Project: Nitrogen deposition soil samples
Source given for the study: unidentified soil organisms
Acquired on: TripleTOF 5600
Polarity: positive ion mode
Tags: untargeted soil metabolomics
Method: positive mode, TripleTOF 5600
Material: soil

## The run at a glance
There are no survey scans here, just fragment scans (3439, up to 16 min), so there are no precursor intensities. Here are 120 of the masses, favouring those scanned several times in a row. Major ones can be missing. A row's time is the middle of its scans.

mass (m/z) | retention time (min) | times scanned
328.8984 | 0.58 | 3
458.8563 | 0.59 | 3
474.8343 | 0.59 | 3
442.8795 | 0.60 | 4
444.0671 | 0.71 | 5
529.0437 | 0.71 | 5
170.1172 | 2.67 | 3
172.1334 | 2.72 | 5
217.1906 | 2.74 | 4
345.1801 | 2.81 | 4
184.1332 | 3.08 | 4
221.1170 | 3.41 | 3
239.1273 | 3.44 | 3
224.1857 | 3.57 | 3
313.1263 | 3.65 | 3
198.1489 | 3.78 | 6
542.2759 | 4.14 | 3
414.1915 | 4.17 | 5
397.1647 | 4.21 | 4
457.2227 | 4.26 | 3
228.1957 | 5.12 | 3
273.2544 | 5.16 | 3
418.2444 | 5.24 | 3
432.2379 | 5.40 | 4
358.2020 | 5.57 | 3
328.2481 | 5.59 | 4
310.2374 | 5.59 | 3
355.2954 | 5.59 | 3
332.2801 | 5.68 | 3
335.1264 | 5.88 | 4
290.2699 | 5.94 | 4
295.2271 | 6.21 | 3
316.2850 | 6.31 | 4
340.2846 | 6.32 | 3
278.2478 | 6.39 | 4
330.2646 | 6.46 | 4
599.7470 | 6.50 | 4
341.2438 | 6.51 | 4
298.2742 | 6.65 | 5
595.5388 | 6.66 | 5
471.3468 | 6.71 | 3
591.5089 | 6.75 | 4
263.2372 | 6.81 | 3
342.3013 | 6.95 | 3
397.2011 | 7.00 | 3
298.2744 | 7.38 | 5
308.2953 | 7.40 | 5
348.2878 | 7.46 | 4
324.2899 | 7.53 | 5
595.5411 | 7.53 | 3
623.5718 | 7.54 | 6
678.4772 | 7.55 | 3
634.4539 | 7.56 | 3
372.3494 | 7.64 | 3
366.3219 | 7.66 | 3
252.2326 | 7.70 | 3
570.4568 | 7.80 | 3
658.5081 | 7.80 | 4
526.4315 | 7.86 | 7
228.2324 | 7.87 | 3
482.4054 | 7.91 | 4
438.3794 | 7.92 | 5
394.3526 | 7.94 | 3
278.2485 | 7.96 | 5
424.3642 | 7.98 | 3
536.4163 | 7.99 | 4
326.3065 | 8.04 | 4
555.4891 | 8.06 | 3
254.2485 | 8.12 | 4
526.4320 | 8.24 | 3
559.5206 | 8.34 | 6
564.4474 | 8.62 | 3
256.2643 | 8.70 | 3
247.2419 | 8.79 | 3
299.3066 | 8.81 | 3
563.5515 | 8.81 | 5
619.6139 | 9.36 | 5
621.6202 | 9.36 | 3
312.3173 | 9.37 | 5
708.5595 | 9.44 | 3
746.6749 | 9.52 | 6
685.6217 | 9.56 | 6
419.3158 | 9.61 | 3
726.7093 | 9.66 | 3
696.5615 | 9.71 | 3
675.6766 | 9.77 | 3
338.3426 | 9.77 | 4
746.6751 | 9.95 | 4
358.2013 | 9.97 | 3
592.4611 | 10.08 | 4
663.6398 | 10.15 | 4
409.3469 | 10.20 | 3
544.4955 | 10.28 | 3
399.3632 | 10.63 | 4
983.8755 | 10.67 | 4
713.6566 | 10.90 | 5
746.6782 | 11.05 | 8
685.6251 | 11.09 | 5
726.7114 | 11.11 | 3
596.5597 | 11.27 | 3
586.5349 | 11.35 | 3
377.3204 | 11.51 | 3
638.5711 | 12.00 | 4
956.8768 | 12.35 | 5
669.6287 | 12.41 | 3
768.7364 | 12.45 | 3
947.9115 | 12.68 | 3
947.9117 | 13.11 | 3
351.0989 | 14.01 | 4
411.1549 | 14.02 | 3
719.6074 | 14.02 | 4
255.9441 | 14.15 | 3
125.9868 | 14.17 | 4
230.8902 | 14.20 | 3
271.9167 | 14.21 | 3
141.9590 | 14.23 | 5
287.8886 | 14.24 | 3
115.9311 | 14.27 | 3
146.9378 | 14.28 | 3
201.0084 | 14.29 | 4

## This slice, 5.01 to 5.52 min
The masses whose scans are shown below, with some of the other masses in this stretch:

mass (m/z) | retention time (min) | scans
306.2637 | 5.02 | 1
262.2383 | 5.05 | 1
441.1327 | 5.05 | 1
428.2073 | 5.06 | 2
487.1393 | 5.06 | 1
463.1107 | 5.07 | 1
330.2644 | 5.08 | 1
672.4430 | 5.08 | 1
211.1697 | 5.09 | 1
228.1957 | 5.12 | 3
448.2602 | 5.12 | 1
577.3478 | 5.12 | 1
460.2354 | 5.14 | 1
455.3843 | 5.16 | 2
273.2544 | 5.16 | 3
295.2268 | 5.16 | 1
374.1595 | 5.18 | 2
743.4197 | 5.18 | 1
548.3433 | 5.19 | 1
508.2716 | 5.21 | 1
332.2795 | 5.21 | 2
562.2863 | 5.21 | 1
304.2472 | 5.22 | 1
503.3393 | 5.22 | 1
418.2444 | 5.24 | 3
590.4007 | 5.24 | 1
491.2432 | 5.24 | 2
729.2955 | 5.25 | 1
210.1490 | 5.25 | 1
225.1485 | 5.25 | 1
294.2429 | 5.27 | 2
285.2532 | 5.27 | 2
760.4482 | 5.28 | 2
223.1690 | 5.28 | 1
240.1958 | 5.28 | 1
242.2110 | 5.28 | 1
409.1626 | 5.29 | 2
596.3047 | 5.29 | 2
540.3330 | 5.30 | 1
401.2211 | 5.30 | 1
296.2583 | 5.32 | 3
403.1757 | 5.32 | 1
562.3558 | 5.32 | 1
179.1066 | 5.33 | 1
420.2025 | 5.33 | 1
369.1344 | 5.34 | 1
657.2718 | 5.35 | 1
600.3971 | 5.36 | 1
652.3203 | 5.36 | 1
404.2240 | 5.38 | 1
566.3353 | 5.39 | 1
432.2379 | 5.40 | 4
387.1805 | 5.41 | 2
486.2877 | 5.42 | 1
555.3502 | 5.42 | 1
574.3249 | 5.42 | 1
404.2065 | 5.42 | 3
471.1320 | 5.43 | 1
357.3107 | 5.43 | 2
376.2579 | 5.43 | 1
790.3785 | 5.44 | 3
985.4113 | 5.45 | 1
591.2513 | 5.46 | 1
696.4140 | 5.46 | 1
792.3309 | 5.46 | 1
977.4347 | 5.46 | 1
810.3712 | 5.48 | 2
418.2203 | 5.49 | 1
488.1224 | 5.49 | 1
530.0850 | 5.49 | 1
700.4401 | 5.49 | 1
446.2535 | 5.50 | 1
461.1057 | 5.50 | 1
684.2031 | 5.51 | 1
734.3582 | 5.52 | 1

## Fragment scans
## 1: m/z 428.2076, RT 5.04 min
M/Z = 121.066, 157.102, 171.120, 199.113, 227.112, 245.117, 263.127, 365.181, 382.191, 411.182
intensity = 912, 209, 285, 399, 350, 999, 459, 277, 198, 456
The ion is C24H30NO6+.
Peak formulas, by exact mass: m/z 411.182 C24H27O6+ (NH3 lost) | m/z 263.127 C15H19O4+ | m/z 245.117 C15H17O3+ | m/z 199.113 C14H15O+ | m/z 157.102 C12H13+ | m/z 121.066 C8H9O+

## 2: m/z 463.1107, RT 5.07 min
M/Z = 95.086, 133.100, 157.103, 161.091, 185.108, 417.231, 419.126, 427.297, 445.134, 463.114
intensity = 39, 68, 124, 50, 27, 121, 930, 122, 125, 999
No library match. No formula scored well. By mass alone: 161.091 C6H13N2O3+, 157.103 C12H13+.

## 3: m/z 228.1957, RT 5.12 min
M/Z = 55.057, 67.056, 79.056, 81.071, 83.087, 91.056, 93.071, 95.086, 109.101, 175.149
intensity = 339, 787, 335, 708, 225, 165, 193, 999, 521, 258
The ion is C13H26NO2+.
Peak formulas, by exact mass: m/z 175.149 C13H19+ (2 H2O + NH3 lost) | m/z 109.101 C8H13+ | m/z 95.086 C7H11+ | m/z 93.071 C7H9+ | m/z 83.087 C6H11+ | m/z 81.071 C6H9+

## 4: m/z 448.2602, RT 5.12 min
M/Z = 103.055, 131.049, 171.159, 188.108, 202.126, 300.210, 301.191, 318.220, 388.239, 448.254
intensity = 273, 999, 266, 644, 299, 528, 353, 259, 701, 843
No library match. Ranked ion formulas (unconfirmed): C27H34N3O3+, score 0.57. The first would be C27H33N3O3 as [M+H]+. If C27H34N3O3+: fragments: 388.239 C25H30N3O+, 301.191 C18H25N2O2+, 300.210 C18H26N3O+, 188.108 C12H14NO+, 131.049 C9H7O+, 103.055 C8H7+. Mass differences fit C2H4O2 to 388.239.

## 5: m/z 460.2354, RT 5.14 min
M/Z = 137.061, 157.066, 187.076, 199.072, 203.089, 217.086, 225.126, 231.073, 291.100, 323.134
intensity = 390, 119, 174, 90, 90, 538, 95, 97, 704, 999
The ion is C25H34NO7+.
Peak formulas, by exact mass: m/z 225.126 C16H17O+ | m/z 217.086 C13H13O3+ | m/z 187.076 C12H11O2+ | m/z 157.066 C11H9O+ | m/z 137.061 C8H9O2+

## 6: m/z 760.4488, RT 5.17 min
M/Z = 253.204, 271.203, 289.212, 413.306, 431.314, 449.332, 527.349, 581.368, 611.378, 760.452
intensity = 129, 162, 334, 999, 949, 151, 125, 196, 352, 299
Best ion formula, uncertain: C38H66NO14+.
Peak formulas, by exact mass: m/z 760.452 C38H66NO14+ (precursor) | m/z 611.378 C33H55O10+ | m/z 581.368 C32H53O9+ | m/z 431.314 C27H43O4+ | m/z 413.306 C27H41O3+

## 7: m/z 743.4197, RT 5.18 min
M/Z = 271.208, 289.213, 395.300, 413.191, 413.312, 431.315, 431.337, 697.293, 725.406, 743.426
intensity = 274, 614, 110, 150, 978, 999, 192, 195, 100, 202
Best ion formula, uncertain: C38H63O14+. This ion alone may not settle the call.

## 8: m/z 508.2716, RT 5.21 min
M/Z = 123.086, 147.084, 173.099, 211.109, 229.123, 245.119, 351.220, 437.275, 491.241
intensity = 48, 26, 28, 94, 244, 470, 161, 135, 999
Likely formula C30H34O6 ([M+NH4]+, ion C30H38NO6+). Class: Prenol lipids.
Peak formulas, by exact mass: m/z 491.241 C30H35O6+ (NH3 lost) | m/z 245.119 C15H17O3+ | m/z 229.123 C15H17O2+

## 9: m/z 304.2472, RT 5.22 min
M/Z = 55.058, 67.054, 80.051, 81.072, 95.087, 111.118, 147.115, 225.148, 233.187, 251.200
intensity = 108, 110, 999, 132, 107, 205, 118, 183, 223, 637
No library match. Ranked ion formulas (unconfirmed): C16H34NO4+, score 0.23. By mass alone: 111.118 C8H15+, 95.087 C7H11+, 80.051 C5H6N+.

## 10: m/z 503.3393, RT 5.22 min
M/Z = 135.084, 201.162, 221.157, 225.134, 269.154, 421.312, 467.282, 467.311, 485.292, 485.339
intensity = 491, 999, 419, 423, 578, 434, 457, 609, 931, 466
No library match. No formula scored well.

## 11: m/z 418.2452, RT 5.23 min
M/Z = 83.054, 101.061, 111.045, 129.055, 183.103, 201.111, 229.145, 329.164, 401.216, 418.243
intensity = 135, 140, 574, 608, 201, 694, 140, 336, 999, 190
The ion is C20H36NO8+.
Peak formulas, by exact mass: m/z 418.243 C20H36NO8+ (precursor) | m/z 401.216 C20H33O8+ (NH3 lost) | m/z 229.145 C12H21O4+ | m/z 201.111 C10H17O4+ | m/z 183.103 C10H15O3+ | m/z 129.055 C6H9O3+ | m/z 111.045 C6H7O2+ | m/z 101.061 C5H9O2+

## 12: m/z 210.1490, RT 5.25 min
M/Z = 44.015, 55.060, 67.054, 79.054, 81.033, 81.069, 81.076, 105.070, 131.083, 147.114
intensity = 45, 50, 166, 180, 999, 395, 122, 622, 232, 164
The ion is C12H20NO2+.
Peak formulas, by exact mass: m/z 105.070 C8H9+ | m/z 81.069 C6H9+ | m/z 81.033 C5H5O+ | m/z 79.054 C6H7+ | m/z 67.054 C5H7+

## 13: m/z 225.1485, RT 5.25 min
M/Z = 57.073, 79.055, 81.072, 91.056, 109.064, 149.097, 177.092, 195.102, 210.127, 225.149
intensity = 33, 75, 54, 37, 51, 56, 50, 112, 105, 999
Likely formula C13H20O3 ([M+H]+, ion C13H21O3+). Class: Pyrans. A better scan would help confirm this.
Peak formulas, by exact mass: m/z 225.149 C13H21O3+ (precursor) | m/z 195.102 C11H15O3+ (C2H6 lost) | m/z 177.092 C11H13O2+ | m/z 149.097 C10H13O+ (C3H8O2 lost) | m/z 109.064 C7H9O+ | m/z 91.056 C7H7+ | m/z 79.055 C6H7+

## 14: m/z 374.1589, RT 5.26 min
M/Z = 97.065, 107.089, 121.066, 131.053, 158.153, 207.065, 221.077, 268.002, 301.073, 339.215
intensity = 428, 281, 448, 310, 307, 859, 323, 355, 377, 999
The ion is C20H24NO6+. A better scan would help confirm this.
Peak formulas, by exact mass: m/z 301.073 C16H13O6+ (C4H11N lost) | m/z 207.065 C11H11O4+ | m/z 121.066 C8H9O+ | m/z 97.065 C6H9O+

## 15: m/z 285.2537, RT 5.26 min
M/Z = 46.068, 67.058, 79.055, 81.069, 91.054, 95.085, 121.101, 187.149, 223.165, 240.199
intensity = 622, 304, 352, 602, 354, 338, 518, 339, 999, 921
Best ion formula, uncertain: C16H33N2O2+.

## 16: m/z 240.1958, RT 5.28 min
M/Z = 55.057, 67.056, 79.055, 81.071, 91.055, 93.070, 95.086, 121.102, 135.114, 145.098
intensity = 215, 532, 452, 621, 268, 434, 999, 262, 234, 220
The ion is C14H26NO2+.
Peak formulas, by exact mass: m/z 121.102 C9H13+ | m/z 95.086 C7H11+ | m/z 93.070 C7H9+ | m/z 91.055 C7H7+ | m/z 81.071 C6H9+ | m/z 79.055 C6H7+ | m/z 67.056 C5H7+

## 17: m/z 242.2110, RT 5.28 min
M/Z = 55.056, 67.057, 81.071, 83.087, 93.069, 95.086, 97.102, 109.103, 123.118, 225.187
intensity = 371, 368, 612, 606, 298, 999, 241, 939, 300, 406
The ion is C14H28NO2+.
Peak formulas, by exact mass: m/z 225.187 C14H25O2+ (NH3 lost) | m/z 123.118 C9H15+ | m/z 109.103 C8H13+ | m/z 97.102 C7H13+ | m/z 95.086 C7H11+ | m/z 93.069 C7H9+ | m/z 83.087 C6H11+ | m/z 81.071 C6H9+

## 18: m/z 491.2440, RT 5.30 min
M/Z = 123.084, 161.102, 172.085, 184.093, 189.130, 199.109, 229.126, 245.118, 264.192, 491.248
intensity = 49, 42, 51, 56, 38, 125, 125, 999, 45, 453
Appears at about the same time as scan 8, and together they fit one molecule, C30H34O6, as [M+NH4]+ there and [M+H]+ here. The ion is then C30H35O6+.
Peak formulas, by exact mass: m/z 491.248 C30H35O6+ (precursor) | m/z 245.118 C15H17O3+

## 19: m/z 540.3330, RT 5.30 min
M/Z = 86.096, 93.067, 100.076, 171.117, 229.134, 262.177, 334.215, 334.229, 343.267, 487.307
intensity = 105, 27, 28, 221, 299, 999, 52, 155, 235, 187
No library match. Ranked ion formulas (unconfirmed): C25H51NO9P+, score 0.10. By mass alone: 86.096 C5H12N+.

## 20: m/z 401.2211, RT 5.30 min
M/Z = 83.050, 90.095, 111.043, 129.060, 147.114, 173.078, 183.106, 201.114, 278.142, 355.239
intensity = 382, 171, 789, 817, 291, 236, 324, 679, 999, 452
Best ion formula, uncertain: C20H33O8+. A better scan would help confirm this.

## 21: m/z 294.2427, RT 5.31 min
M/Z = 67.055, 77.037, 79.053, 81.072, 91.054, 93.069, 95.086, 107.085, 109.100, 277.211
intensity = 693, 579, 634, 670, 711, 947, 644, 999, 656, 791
The ion is C18H32NO2+.
Peak formulas, by exact mass: m/z 107.085 C8H11+ | m/z 95.086 C7H11+ | m/z 93.069 C7H9+ | m/z 91.054 C7H7+ | m/z 79.053 C6H7+ | m/z 77.037 C6H5+ | m/z 67.055 C5H7+

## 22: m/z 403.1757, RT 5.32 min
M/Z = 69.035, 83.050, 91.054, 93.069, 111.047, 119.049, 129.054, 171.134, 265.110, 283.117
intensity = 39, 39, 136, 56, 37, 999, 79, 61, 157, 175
Likely formula C22H26O7 ([M+H]+, ion C22H27O7+). Class: Benzene and substituted derivatives.
Peak formulas, by exact mass: m/z 283.117 C14H19O6+ | m/z 265.110 C14H17O5+ | m/z 129.054 C6H9O3+ | m/z 119.049 C8H7O+ | m/z 93.069 C7H9+ | m/z 91.054 C7H7+

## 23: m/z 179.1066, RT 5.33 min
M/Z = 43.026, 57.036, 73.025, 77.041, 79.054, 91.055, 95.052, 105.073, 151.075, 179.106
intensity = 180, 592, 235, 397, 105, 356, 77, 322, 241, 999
Best ion formula, uncertain: C11H15O2+. This spectrum alone may not be enough to confirm it. Much of the strong signal is not assigned to this ion.

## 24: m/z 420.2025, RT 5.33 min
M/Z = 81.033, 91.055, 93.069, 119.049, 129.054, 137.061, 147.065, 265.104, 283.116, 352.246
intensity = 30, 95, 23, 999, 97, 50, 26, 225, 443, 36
Elutes with scan 22, and the two masses fit one molecule, C22H26O7, as [M+H]+ there and [M+NH4]+ here. That would make the ion C22H30NO7+.
Peak formulas, by exact mass: m/z 283.116 C14H19O6+ | m/z 137.061 C8H9O2+ | m/z 129.054 C6H9O3+ | m/z 119.049 C8H7O+ | m/z 91.055 C7H7+

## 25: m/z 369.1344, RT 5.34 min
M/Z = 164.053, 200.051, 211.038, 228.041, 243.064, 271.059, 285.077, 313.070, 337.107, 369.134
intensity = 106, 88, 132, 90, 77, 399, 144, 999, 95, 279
Likely formula C21H20O6 ([M+H]+, ion C21H21O6+).
Candidates for C21H20O6 [M+H]+, with the chance of each: 29% Glycycoumarin, COc1c(CC=C(C)C)c(O)cc2oc(=O)c(-c3ccc(O)cc3O)cc12 | 8% Glicoricone, COc1c(CC=C(C)C)c(O)cc(O)c1-c1coc2cc(O)ccc2c1=O | 6% 7-O-Methylluteone, COc1cc2occ(-c3ccc(O)cc3O)c(=O)c2c(O)c1CC=C(C)C | 5% COc1cc(O)c(CC=C(C)C)c(O)c1-c1coc2cc(O)ccc2c1=O (in silico) | 4% COc1cc(-c2coc3c(CC=C(C)C)c(O)ccc3c2=O)c(O)cc1O (in silico) | 48% something else
Peak formulas, by exact mass: m/z 369.134 C21H21O6+ (precursor) | m/z 337.107 C20H17O5+ (CH4O lost) | m/z 313.070 C17H13O6+ (C4H8 lost) | m/z 285.077 C16H13O5+ (C5H8O lost) | m/z 271.059 C15H11O5+ (C6H10O lost) | m/z 243.064 C14H11O4+ | m/z 211.038 C13H7O3+

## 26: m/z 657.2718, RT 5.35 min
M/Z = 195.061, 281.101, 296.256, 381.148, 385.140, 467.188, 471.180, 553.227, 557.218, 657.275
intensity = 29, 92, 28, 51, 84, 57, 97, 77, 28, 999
Likely formula C29H46O15 ([M+Na]+, ion C29H46NaO15+). Class: Carboxylic acids and derivatives. A better scan would help confirm this.
Candidates for C29H46O15 [M+Na]+, with the chance of each: 17% COC(=O)CC(C)OC(=O)CC(C)OC(=O)CC(C)OC(=O)CC(C)OC(=O)CC(C)OC(=O)CC(C)OC(=O)CC(C)O (in silico) | 83% something else
Peak formulas, by exact mass: m/z 657.275 C29H46NaO15+ (precursor) | m/z 557.218 C24H38NaO13+ | m/z 195.061 C8H12NaO4+

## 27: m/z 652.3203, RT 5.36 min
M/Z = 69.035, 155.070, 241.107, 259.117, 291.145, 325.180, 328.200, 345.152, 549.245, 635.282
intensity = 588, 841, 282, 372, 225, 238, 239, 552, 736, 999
Comes out with scan 26, and together they fit one molecule, C29H46O15, as [M+Na]+ there and [M+NH4]+ here. So this ion is probably C29H50NO15+.
Peak formulas, by exact mass: m/z 328.200 C13H30NO8+ | m/z 325.180 C21H25O3+ | m/z 291.145 C13H23O7+ | m/z 259.117 C12H19O6+ | m/z 241.107 C12H17O5+ | m/z 155.070 C8H11O3+ | m/z 69.035 C4H5O+

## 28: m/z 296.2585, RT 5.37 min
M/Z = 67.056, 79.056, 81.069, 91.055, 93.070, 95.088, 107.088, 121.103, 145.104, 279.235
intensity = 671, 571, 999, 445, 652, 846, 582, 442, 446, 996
The ion is C18H34NO2+. A better scan would help confirm this.

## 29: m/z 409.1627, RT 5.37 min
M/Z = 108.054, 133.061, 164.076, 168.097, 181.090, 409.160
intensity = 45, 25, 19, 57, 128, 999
The ion is C22H26NaO6+. This ion alone may not settle the call.

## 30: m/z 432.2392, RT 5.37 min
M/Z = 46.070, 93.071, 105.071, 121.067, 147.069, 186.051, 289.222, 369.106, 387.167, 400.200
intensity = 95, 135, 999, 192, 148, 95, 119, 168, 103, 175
Best ion formula, uncertain: C24H34NO6+. A better scan would help confirm this.
Peak formulas, by exact mass: m/z 121.067 C8H9O+ | m/z 105.071 C8H9+ | m/z 93.071 C7H9+

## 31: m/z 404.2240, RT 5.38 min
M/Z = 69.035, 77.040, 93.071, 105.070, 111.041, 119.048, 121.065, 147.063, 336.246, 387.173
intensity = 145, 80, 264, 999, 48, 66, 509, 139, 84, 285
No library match. No formula scored well. By mass alone: 105.070 C8H9+, 93.071 C7H9+, 69.035 C4H5O+.

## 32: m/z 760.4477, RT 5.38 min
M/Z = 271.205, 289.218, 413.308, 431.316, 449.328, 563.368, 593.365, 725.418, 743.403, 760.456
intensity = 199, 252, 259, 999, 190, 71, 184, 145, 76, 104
Likely formula C38H62O14 ([M+NH4]+, ion C38H66NO14+).
Peak formulas, by exact mass: m/z 760.456 C38H66NO14+ (precursor) | m/z 725.418 C38H61O13+ (H2O + NH3 lost) | m/z 593.365 C33H53O9+ | m/z 449.328 C27H45O5+ | m/z 431.316 C27H43O4+ | m/z 413.308 C27H41O3+ | m/z 289.218 C19H29O2+ | m/z 271.205 C19H27O+

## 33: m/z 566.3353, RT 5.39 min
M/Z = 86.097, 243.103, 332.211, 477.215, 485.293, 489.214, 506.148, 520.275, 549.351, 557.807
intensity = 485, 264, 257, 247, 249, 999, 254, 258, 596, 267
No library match. No formula scored well. By mass alone: 86.097 C5H12N+.

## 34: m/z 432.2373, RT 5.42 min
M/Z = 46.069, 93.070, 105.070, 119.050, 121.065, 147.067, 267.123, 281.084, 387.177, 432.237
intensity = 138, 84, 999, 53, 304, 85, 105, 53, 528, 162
Best ion formula, uncertain: C24H34NO6+.
Peak formulas, by exact mass: m/z 432.237 C24H34NO6+ (precursor) | m/z 267.123 C14H19O5+ | m/z 147.067 C6H11O4+ | m/z 121.065 C8H9O+ | m/z 119.050 C8H7O+ | m/z 105.070 C8H9+ | m/z 93.070 C7H9+

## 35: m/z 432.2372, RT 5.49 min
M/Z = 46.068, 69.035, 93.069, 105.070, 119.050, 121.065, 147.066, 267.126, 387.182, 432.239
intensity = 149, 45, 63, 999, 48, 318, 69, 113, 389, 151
Best ion formula, uncertain: C24H34NO6+.
Peak formulas, by exact mass: m/z 432.239 C24H34NO6+ (precursor) | m/z 387.182 C22H27O6+ (C2H7N lost) | m/z 147.066 C6H11O4+ | m/z 121.065 C8H9O+ | m/z 119.050 C8H7O+ | m/z 105.070 C8H9+ | m/z 93.069 C7H9+ | m/z 69.035 C4H5O+

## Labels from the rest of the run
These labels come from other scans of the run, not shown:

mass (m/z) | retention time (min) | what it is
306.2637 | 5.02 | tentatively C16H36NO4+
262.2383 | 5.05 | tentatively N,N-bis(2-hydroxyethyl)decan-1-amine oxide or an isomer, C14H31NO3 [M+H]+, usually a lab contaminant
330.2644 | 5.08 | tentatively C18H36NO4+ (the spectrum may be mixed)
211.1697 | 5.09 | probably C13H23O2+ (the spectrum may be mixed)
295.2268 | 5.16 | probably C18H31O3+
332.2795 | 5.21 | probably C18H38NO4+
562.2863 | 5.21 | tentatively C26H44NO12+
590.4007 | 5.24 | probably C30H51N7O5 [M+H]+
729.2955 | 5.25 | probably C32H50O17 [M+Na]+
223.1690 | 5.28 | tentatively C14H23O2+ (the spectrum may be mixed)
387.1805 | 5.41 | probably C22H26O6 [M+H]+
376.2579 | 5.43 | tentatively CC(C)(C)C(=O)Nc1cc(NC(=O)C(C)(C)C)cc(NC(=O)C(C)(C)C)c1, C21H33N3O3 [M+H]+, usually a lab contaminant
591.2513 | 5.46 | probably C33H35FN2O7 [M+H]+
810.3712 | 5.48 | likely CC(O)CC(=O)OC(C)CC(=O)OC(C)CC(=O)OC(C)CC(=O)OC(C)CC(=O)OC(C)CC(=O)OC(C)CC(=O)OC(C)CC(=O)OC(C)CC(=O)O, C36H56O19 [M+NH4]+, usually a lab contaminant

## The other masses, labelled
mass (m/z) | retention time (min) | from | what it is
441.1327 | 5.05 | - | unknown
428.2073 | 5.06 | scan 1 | C24H30NO6+
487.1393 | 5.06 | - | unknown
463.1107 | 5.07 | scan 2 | unknown
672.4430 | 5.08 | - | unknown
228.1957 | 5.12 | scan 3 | C13H26NO2+
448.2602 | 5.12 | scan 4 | unknown
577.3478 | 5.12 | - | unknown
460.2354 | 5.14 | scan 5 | C25H34NO7+
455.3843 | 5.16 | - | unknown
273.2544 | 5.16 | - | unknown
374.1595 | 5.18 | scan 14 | probably C20H24NO6+
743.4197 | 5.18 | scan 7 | tentatively C38H63O14+
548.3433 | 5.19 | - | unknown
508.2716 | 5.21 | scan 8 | probably C30H34O6 [M+NH4]+
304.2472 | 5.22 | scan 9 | unknown
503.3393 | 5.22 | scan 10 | unknown
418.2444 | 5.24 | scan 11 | C20H36NO8+
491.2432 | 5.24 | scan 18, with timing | probably [M+H]+ of the molecule that gives 508.2716 (C30H34O6)
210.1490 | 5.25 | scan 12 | C12H20NO2+
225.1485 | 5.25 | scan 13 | probably C13H20O3 [M+H]+
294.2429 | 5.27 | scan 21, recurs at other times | C18H32NO2+ (perhaps background, or a peak's tail)
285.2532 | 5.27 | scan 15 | tentatively C16H33N2O2+
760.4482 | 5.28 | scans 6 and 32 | probably C38H62O14 [M+NH4]+
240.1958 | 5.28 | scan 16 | C14H26NO2+
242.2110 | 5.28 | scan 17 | C14H28NO2+
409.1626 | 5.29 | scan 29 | probably C22H26NaO6+
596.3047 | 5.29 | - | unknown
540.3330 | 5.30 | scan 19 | unknown
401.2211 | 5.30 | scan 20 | tentatively C20H33O8+
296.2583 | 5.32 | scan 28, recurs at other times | probably C18H34NO2+ (perhaps background, or a peak's tail)
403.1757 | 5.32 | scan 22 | probably C22H26O7 [M+H]+
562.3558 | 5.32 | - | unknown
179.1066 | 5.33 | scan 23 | tentatively C11H15O2+ (the spectrum may be mixed)
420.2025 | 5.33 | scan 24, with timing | probably [M+NH4]+ of the molecule that gives 403.1757 (C22H26O7)
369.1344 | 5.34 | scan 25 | probably C21H20O6 [M+H]+
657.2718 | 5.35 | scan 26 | probably C29H46O15 [M+Na]+
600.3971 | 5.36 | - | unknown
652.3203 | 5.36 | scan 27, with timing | probably [M+NH4]+ of the molecule that gives 657.2718 (C29H46O15)
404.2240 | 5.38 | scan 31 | unknown
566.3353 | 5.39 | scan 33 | unknown
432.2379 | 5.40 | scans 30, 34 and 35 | tentatively C24H34NO6+
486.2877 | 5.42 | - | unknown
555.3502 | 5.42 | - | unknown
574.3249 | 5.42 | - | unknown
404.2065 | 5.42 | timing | probably [M+NH4]+ of the molecule that gives 387.1805 (C22H26O6)
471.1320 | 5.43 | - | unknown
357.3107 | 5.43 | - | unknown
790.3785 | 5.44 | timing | probably [2M+NH4]+ of the molecule that gives 387.1805 (C22H26O6)
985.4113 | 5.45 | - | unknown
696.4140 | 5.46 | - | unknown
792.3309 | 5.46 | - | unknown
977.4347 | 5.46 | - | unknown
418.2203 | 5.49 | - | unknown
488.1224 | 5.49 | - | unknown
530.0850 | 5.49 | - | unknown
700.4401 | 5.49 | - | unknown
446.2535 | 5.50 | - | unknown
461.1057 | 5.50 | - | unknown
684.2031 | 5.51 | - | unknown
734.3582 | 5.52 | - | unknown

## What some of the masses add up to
- At 5.21 min, 2 masses probably come from one molecule, C30H34O6: 508.2716 [M+NH4]+ and 491.2432 [M+H]+.
- At 5.32 min, 2 masses probably come from one molecule, C22H26O7: 403.1757 [M+H]+ and 420.2025 [M+NH4]+.
- At 5.35 min, 2 masses probably come from one molecule, C29H46O15: 657.2718 [M+Na]+ and 652.3203 [M+NH4]+.
- At 5.41 min, 3 masses probably come from one molecule, C22H26O6: 387.1805 [M+H]+, 404.2065 [M+NH4]+ and 790.3785 [2M+NH4]+.